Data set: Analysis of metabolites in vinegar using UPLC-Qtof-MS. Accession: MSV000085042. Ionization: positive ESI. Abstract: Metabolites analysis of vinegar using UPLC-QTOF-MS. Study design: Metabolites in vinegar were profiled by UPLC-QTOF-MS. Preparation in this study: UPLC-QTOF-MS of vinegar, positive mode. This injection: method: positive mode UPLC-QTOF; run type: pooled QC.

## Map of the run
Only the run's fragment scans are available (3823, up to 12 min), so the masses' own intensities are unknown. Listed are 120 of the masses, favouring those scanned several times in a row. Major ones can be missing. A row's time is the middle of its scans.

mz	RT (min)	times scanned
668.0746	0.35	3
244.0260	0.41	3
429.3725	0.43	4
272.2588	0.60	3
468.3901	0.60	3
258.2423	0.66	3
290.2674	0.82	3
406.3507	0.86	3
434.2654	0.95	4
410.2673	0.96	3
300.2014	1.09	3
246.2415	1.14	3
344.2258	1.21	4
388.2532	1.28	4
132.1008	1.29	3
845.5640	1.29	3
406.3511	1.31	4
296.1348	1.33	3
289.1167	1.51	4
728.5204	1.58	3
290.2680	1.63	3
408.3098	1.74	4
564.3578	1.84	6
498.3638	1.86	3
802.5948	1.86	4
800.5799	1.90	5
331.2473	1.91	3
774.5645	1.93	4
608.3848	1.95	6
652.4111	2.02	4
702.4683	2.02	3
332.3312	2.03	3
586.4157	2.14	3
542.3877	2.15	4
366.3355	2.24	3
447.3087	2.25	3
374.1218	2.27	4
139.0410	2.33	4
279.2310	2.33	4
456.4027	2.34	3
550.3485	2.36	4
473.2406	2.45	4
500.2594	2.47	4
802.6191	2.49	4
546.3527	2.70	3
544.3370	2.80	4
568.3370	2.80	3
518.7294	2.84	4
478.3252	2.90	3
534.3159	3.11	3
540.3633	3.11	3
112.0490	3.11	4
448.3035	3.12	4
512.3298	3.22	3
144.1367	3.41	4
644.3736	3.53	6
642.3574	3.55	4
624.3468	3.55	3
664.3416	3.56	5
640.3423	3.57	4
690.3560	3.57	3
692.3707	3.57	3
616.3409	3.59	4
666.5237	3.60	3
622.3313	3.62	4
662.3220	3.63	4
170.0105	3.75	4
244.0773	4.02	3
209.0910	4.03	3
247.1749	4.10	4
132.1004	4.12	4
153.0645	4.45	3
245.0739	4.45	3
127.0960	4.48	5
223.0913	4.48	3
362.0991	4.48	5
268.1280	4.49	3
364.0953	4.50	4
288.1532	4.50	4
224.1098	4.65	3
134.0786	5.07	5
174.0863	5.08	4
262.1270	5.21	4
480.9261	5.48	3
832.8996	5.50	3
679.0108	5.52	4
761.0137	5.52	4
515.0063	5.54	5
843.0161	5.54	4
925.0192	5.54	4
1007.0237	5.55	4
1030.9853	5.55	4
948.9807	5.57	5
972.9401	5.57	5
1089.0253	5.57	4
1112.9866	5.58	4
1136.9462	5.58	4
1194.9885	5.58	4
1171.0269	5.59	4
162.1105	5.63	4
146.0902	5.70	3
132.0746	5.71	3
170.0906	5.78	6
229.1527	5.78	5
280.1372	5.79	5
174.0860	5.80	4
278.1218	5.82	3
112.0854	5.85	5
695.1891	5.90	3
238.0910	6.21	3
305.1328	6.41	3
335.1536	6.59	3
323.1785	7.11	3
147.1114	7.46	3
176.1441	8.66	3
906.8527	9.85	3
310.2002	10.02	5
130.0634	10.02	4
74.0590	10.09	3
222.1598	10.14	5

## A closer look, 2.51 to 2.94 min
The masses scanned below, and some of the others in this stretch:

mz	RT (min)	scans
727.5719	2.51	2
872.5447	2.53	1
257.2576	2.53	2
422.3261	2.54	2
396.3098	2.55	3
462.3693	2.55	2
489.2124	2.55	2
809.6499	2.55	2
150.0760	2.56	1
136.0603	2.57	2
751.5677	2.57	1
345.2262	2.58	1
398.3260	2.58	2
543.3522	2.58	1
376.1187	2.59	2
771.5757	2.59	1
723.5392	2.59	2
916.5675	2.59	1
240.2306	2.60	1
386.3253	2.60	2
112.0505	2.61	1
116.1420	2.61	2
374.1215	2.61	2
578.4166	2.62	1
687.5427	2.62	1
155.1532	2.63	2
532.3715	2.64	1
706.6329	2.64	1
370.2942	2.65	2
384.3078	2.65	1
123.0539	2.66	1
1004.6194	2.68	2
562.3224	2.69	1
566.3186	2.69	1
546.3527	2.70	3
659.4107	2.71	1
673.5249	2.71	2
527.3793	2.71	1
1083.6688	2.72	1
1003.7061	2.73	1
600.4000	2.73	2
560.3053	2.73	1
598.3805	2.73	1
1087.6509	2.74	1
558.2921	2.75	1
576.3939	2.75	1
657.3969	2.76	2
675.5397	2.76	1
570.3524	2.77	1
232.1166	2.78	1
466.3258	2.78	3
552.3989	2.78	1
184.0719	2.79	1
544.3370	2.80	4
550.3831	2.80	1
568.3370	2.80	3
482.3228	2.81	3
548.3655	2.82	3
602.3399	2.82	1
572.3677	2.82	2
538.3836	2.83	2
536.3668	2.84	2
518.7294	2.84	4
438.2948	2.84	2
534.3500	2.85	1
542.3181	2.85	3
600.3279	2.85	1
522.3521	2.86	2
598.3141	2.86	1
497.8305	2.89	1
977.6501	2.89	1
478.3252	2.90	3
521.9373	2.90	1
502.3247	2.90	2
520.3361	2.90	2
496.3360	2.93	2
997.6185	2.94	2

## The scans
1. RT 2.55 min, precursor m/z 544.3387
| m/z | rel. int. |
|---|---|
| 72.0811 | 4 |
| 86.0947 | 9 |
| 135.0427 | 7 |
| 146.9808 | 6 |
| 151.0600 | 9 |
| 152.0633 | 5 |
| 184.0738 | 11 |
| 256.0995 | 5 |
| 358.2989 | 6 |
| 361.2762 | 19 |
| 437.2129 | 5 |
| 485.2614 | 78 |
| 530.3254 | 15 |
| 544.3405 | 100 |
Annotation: Losses from the precursor: C3H9N to 485.2614. Small ions: 86.0947 C5H12N+, 72.0811 C4H10N+.

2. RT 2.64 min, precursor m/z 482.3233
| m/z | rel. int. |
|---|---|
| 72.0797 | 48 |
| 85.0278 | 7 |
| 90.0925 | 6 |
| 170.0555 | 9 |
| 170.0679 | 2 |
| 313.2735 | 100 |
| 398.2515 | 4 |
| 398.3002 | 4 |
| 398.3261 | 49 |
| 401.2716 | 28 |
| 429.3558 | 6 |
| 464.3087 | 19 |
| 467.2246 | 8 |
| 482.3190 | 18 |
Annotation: Small ions: 90.0925 C4H12NO+, 72.0797 C4H10N+. Candidate ion formulas, none certain: C23H49NO7P+ 0.18.

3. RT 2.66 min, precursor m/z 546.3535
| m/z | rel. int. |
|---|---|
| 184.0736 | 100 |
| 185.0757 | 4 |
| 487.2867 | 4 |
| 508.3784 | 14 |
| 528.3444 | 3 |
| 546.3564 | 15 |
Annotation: Likely formula C28H52NO7P ([M+H]+, ion C28H53NO7P+). (p = 0.80) Class: Glycerophospholipids.

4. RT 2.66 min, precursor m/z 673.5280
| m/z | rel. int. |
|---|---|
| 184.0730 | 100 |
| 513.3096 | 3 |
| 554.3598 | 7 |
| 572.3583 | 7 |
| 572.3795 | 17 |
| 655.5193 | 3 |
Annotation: Likely formula C37H73N2O6P ([M+H]+, ion C37H74N2O6P+). (p = 0.97) Class: Sphingolipids.

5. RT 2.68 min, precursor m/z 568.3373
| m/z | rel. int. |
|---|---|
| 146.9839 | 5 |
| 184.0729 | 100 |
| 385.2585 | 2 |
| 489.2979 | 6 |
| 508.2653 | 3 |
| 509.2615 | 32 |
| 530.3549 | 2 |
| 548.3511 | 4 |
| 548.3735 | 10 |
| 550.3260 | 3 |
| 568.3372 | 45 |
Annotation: Likely the lipid LPC 22:6 (C30H50NO7P, [M+H]+). (p = 0.80).
Assigned peaks: 146.9839 = C4H4O4P+; 489.2979 = C25H46O7P+ (C5H5N lost); 509.2615 = C27H42O7P+ (C3H9N lost); 568.3372 = C30H51NO7P+ precursor

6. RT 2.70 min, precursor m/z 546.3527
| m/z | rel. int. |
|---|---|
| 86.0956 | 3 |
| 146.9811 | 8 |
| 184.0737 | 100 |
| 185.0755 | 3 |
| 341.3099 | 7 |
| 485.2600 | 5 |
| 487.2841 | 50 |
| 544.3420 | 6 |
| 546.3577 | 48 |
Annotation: Likely formula C28H52NO7P ([M+H]+, ion C28H53NO7P+). (p = 0.83). Class: Glycerophospholipids.
Assigned peaks: 487.2841 = C25H44O7P+ (C3H9N lost); 546.3577 = C28H53NO7P+ precursor

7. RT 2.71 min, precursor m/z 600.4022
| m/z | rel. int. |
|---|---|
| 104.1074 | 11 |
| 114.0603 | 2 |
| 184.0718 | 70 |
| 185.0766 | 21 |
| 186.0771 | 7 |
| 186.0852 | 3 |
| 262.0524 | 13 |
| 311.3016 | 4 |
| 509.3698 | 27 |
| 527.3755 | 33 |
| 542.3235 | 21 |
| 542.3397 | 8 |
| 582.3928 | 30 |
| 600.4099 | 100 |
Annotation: Losses from the precursor: H2O to 582.3928. Small ions: 104.1074 C5H14NO+. Possible markers: 104.1074 (choline).

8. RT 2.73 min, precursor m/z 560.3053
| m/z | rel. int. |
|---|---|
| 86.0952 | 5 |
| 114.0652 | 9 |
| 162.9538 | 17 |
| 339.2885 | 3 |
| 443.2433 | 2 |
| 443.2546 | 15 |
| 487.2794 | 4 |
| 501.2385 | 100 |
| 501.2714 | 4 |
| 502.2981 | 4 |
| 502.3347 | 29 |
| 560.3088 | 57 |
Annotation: A weak lead: LPC 18:1, C26H52NO7P, [M+K]+. (p = 0.60).
Assigned peaks: 86.0952 = C5H12N+; 162.9538 = C2H5KO4P+; 501.2385 = C23H43KO7P+ (C3H9N lost); 560.3088 = C26H52KNO7P+ precursor

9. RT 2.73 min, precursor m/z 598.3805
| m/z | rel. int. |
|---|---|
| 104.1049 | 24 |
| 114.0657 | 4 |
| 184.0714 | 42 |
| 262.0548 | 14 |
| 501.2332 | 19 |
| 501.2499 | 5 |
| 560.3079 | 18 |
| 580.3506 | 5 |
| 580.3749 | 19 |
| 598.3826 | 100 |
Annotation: Ion formula probably C30H58NNaO7P+. (p = 0.73). Class: Glycerophospholipids. Another ion of the same compound would help confirm this.
Assigned peaks: 104.1049 = C5H14NO+; 580.3749 = C30H56NNaO6P+ (H2O lost); 598.3826 = C30H58NNaO7P+ precursor

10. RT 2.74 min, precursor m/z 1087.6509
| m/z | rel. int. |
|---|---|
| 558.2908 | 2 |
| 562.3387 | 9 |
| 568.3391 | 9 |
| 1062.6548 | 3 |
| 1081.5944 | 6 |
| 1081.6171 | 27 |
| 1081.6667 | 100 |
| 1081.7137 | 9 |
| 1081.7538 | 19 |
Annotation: Ion formula probably C56H101N2O14P2+. Another ion of the same compound would help confirm this.

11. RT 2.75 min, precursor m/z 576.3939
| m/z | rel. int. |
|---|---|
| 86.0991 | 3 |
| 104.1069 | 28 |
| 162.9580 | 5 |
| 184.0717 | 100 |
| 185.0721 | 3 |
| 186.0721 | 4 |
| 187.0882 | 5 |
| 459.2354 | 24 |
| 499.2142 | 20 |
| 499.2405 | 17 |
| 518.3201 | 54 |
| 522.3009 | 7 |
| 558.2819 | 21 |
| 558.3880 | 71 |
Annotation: A weak lead: LPC 22:2, C30H58NO7P, [M+H]+. (p = 0.50).
Assigned peaks: 104.1069 = C5H14NO+; 184.0717 = C5H15NO4P+; 518.3201 = C26H49NO7P+ (C4H10 lost); 558.3880 = C30H57NO6P+ (H2O lost)

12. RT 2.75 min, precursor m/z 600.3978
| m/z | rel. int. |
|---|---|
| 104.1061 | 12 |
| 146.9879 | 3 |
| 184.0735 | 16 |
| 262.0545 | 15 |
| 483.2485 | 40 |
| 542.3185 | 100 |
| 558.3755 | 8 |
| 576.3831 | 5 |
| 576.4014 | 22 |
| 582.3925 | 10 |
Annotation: Ion formula probably C32H59NO7P+. (p = 0.72).
Assigned peaks: 104.1061 = C5H14NO+; 542.3185 = C28H49NO7P+ (C4H10 lost); 582.3925 = C32H57NO6P+ (H2O lost)

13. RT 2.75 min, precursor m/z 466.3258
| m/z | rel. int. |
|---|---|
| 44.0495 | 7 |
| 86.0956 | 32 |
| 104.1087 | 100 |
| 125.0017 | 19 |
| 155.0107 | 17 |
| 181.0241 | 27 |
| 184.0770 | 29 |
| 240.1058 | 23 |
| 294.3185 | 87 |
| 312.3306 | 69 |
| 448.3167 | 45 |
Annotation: Composition C23H49NO6P+; not identified further.

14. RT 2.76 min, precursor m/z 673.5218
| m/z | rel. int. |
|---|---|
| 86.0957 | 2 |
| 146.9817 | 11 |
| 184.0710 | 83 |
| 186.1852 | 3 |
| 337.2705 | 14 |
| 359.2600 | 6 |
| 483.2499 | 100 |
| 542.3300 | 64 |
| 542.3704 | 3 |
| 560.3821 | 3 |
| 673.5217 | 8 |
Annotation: Ion formula probably C37H74N2O6P+. Much of the strong signal is not assigned to this ion.

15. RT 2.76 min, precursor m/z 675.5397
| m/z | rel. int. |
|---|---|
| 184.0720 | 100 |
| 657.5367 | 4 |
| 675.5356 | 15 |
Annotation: Likely formula C37H75N2O6P ([M+H]+, ion C37H76N2O6P+). (p = 0.98). Class: Sphingolipids.
Assigned peaks: 184.0720 = C5H15NO4P+; 657.5367 = C37H74N2O5P+ (H2O lost); 675.5356 = C37H76N2O6P+ precursor

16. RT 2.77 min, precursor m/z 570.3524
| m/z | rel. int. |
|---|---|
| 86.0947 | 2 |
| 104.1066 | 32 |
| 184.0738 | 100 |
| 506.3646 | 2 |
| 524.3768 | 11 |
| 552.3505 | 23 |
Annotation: Lipid: LPC 22:5 (C30H52NO7P, [M+H]+). The chain is known only by its carbons and double bonds.
Assigned peaks: 104.1066 = C5H14NO+

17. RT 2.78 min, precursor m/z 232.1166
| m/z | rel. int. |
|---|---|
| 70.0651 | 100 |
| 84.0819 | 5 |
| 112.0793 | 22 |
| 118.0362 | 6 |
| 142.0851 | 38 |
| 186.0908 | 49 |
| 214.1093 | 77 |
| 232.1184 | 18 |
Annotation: Ion formula probably C10H18NO5+. This spectrum alone may not be enough to confirm it.

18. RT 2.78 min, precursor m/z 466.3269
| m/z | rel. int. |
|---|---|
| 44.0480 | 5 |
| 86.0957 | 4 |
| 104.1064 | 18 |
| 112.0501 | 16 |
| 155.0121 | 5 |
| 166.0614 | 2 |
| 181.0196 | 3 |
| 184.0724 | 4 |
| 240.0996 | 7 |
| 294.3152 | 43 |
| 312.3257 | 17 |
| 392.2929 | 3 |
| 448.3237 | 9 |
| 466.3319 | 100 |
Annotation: Likely formula C23H48NO6P ([M+H]+, ion C23H49NO6P+). (p = 0.94). Class: Glycerophospholipids.
Assigned peaks: 44.0480 = C2H6N+; 86.0957 = C5H12N+; 104.1064 = C5H14NO+; 166.0614 = C5H13NO3P+; 294.3152 = C20H40N+; 312.3257 = C20H42NO+; 392.2929 = C20H43NO4P+ (C3H6O2 lost)

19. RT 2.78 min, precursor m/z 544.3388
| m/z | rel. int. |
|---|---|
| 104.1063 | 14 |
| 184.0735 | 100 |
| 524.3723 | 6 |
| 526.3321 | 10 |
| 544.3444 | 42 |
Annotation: Composition C26H52NNaO7P+; not identified further. (p = 0.97). Class: Glycerophospholipids. Another ion of the same compound would help confirm this.
Assigned peaks: 104.1063 = C5H14NO+

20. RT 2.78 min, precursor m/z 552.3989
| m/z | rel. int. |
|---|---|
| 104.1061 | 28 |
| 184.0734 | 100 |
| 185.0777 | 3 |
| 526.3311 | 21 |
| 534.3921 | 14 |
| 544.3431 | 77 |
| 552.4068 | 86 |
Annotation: Lipid: LPC 20:0 (C28H58NO7P, [M+H]+).
Assigned peaks: 104.1061 = C5H14NO+; 534.3921 = C28H57NO6P+ (H2O lost)

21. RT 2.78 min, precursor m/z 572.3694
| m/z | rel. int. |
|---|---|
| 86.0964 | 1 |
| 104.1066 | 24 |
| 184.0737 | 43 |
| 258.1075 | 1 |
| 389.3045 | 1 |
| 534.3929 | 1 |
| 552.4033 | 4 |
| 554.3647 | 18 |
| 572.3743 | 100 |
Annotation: [M+H]+ of LPC 22:4, C30H54NO7P (rule-based lipid annotation).
Assigned peaks: 104.1066 = C5H14NO+; 572.3743 = C30H55NO7P+ precursor

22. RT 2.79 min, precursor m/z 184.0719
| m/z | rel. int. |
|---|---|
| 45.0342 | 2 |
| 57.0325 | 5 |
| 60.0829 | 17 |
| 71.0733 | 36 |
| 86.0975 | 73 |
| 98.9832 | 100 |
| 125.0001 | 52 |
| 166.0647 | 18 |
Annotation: [M+H]+ of Phosphocholine (C5H14NO4P); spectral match. C(COP(=O)([O-])O)[N+](C)(C)C. Compound class: Organic nitrogen compounds > Organonitrogen compounds.
Assigned peaks: 45.0342 = C2H5O+; 86.0975 = C5H12N+ (H3PO4 lost); 98.9832 = H4O4P+ (C5H11N lost); 125.0001 = C2H6O4P+ (C3H9N lost)

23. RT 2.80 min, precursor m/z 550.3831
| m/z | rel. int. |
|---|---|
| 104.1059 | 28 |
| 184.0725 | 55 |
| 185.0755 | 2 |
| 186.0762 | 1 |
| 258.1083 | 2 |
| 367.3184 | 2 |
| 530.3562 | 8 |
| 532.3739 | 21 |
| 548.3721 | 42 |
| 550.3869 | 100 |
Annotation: Level 3: LPC 20:1 | C28H56NO7P | [M+H]+.
Assigned peaks: 104.1059 = C5H14NO+; 532.3739 = C28H55NO6P+ (H2O lost); 550.3869 = C28H57NO7P+ precursor

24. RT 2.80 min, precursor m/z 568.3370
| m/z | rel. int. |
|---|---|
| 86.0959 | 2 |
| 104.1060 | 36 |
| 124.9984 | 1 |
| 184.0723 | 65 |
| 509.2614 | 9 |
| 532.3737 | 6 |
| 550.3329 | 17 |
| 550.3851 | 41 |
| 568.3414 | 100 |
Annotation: Likely the lipid LPC 22:6 (C30H50NO7P, [M+H]+). (p = 0.75).
Assigned peaks: 104.1060 = C5H14NO+; 509.2614 = C27H42O7P+ (C3H9N lost); 568.3414 = C30H51NO7P+ precursor

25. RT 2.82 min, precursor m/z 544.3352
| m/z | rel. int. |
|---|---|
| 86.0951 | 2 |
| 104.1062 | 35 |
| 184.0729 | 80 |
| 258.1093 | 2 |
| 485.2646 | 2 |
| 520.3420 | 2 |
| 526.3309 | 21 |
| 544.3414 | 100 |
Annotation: Likely formula C28H50NO7P ([M+H]+, ion C28H51NO7P+). (p = 0.99). Class: Glycerophospholipids.
Assigned peaks: 104.1062 = C5H14NO+; 526.3309 = C28H49NO6P+ (H2O lost); 544.3414 = C28H51NO7P+ precursor

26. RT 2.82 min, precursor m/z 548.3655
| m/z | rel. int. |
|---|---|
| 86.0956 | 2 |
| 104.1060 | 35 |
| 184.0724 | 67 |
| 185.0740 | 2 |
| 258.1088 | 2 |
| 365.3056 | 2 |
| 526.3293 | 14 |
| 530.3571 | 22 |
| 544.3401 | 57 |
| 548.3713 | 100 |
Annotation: Lipid: LPC 20:2 (C28H54NO7P, [M+H]+). Double-bond position and branching are not determined.
Assigned peaks: 104.1060 = C5H14NO+; 530.3571 = C28H53NO6P+ (H2O lost); 548.3713 = C28H55NO7P+ precursor

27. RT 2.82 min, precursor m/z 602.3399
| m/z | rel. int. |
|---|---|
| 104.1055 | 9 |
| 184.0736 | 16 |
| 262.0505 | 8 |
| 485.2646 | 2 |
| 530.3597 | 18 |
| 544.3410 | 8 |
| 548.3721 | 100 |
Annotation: Ion formula probably C28H54NNaO9P+. Another ion of the same compound would help confirm this. Much of the strong signal is not assigned to this ion.

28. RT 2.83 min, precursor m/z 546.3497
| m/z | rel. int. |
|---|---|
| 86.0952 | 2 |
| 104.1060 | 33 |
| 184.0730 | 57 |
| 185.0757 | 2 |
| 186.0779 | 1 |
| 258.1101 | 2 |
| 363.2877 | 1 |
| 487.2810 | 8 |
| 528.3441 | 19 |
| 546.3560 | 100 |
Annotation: Likely the lipid LPC 20:3 (C28H52NO7P, [M+H]+). (p = 0.71).
Assigned peaks: 104.1060 = C5H14NO+; 487.2810 = C25H44O7P+ (C3H9N lost); 528.3441 = C28H51NO6P+ (H2O lost); 546.3560 = C28H53NO7P+ precursor

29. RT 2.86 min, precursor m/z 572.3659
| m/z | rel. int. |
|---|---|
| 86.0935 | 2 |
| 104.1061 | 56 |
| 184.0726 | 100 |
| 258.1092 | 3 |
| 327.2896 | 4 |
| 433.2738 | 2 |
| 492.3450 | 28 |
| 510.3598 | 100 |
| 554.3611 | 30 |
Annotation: Elutes with scan 23, and together they fit one molecule, C28H56NO7P, as [M+H]+ there and [M+Na]+ here. Going by this scan only: lysophosphatidylcholine; LPC 22:4; C30H54NO7P; [M+H]+.
Assigned peaks: 104.1061 = C5H14NO+; 492.3450 = C25H51NO6P+ (C5H4O lost); 554.3611 = C30H53NO6P+ (H2O lost)

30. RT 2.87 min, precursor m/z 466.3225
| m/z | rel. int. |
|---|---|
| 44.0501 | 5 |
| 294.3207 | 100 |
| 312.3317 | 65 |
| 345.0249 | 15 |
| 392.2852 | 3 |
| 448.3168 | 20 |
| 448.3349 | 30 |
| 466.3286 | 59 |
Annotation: Composition C23H49NO6P+; not identified further. This scan alone may not settle the call.

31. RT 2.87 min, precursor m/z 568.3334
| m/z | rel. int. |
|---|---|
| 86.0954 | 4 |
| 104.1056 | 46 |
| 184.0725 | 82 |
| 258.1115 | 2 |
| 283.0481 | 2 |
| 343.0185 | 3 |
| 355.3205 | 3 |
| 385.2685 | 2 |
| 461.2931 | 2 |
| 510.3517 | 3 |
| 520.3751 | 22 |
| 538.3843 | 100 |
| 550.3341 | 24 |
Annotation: [M+H]+ of LPC 22:6, C30H50NO7P (rule-based lipid annotation). Double-bond position and branching are not determined.
Assigned peaks: 104.1056 = C5H14NO+

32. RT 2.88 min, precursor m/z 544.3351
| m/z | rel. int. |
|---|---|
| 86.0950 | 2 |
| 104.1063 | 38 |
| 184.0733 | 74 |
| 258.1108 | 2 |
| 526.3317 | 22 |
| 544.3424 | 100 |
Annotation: lysophosphatidylcholine; LPC 20:4; C28H50NO7P; [M+H]+. Double-bond position and branching are not determined.
Assigned peaks: 104.1063 = C5H14NO+; 526.3317 = C28H49NO6P+ (H2O lost); 544.3424 = C28H51NO7P+ precursor

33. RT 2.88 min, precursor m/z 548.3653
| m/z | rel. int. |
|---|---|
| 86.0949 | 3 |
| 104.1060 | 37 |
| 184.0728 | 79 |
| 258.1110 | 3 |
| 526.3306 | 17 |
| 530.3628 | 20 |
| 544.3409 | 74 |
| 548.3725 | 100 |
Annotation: Fragments are those of a lysophosphatidylcholine. Mass fits LPC 20:2, C28H54NO7P, as [M+H]+. The chain is known only by its carbons and double bonds.
Assigned peaks: 104.1060 = C5H14NO+; 530.3628 = C28H53NO6P+ (H2O lost); 548.3725 = C28H55NO7P+ precursor

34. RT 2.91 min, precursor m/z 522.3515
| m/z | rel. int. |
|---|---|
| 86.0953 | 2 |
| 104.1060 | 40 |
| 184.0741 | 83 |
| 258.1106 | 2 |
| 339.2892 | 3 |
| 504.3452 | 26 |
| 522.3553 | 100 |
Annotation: [M+H]+ of LPC 18:1, C26H52NO7P (rule-based lipid annotation).
Assigned peaks: 104.1060 = C5H14NO+; 504.3452 = C26H51NO6P+ (H2O lost); 522.3553 = C26H53NO7P+ precursor

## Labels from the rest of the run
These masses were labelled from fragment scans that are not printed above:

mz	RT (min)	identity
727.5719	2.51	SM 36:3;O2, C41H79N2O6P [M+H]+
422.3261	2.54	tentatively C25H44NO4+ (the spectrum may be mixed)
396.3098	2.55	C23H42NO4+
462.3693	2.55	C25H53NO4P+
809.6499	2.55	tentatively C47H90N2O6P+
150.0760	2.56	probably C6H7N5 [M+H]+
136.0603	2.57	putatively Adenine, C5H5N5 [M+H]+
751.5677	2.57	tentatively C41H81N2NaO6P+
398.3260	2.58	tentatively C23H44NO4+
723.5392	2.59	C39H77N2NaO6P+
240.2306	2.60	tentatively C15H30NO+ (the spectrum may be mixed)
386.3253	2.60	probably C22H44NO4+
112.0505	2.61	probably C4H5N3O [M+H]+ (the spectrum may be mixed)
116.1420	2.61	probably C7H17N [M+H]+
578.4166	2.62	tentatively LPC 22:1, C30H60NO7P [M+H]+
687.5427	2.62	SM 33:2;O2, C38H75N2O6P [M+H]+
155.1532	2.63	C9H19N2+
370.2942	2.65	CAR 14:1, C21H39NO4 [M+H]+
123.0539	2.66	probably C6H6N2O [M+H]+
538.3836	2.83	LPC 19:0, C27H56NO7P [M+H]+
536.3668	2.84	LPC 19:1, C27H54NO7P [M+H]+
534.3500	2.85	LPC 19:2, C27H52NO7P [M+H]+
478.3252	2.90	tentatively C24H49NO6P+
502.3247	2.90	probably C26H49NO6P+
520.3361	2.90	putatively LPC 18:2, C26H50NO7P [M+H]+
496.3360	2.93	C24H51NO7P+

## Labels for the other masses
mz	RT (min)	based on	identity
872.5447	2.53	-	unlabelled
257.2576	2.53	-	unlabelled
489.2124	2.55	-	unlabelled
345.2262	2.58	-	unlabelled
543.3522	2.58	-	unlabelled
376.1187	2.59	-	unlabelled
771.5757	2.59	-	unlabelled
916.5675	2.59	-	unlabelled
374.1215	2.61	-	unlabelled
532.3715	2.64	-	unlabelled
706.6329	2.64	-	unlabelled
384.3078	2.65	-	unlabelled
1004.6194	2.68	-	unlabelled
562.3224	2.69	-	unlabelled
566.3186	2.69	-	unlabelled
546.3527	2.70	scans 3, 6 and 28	likely LPC 20:3, C28H52NO7P [M+H]+
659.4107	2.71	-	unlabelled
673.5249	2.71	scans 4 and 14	probably C37H73N2O6P [M+H]+
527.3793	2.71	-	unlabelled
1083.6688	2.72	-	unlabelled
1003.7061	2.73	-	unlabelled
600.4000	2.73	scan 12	tentatively C32H59NO7P+
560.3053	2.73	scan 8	tentatively LPC 18:1, C26H52NO7P [M+K]+
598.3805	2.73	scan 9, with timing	probably [M+Na]+ of the molecule that gives 576.3939 (tentatively LPC 22:2)
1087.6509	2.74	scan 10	tentatively C56H101N2O14P2+
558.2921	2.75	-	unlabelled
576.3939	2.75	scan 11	tentatively LPC 22:2, C30H58NO7P [M+H]+
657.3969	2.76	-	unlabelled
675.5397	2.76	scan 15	probably C37H75N2O6P [M+H]+
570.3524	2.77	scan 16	LPC 22:5, C30H52NO7P [M+H]+
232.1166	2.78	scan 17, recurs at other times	tentatively C10H18NO5+ (perhaps background, or a peak's tail)
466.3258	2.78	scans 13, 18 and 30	probably C23H48NO6P [M+H]+
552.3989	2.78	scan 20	LPC 20:0, C28H58NO7P [M+H]+
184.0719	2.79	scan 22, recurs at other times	putatively Phosphocholine, C5H14NO4P [M+H]+ (perhaps background, or a peak's tail)
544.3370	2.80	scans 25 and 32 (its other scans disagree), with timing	LPC 20:4, C28H50NO7P [M+H]+, though it may just be [M+Na]+ of the molecule that gives 522.3521 (LPC 18:1)
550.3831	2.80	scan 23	LPC 20:1, C28H56NO7P [M+H]+
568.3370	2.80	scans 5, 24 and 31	likely LPC 22:6, C30H50NO7P [M+H]+
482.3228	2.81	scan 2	unlabelled
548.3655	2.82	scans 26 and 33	LPC 20:2, C28H54NO7P [M+H]+
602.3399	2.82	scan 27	tentatively C28H54NNaO9P+ (the spectrum may be mixed)
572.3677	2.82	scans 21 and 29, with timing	LPC 22:4, C30H54NO7P [M+H]+, though it may just be [M+Na]+ of the molecule that gives 550.3831 (LPC 20:1)
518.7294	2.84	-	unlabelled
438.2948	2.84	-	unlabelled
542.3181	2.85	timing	probably [M+Na]+ of the molecule that gives 520.3361 (putatively LPC 18:2)
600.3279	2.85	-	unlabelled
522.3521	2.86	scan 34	LPC 18:1, C26H52NO7P [M+H]+
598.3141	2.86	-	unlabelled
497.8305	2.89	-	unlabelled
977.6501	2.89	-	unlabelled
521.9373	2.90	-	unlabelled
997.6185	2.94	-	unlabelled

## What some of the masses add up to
- At 2.75 min, 2 masses probably come from one molecule, tentatively LPC 22:2 (C30H58NO7P): 576.3939 [M+H]+ and 598.3805 [M+Na]+.
- At 2.90 min, 2 masses probably come from one molecule, putatively LPC 18:2 (C26H50NO7P): 520.3361 [M+H]+ and 542.3181 [M+Na]+.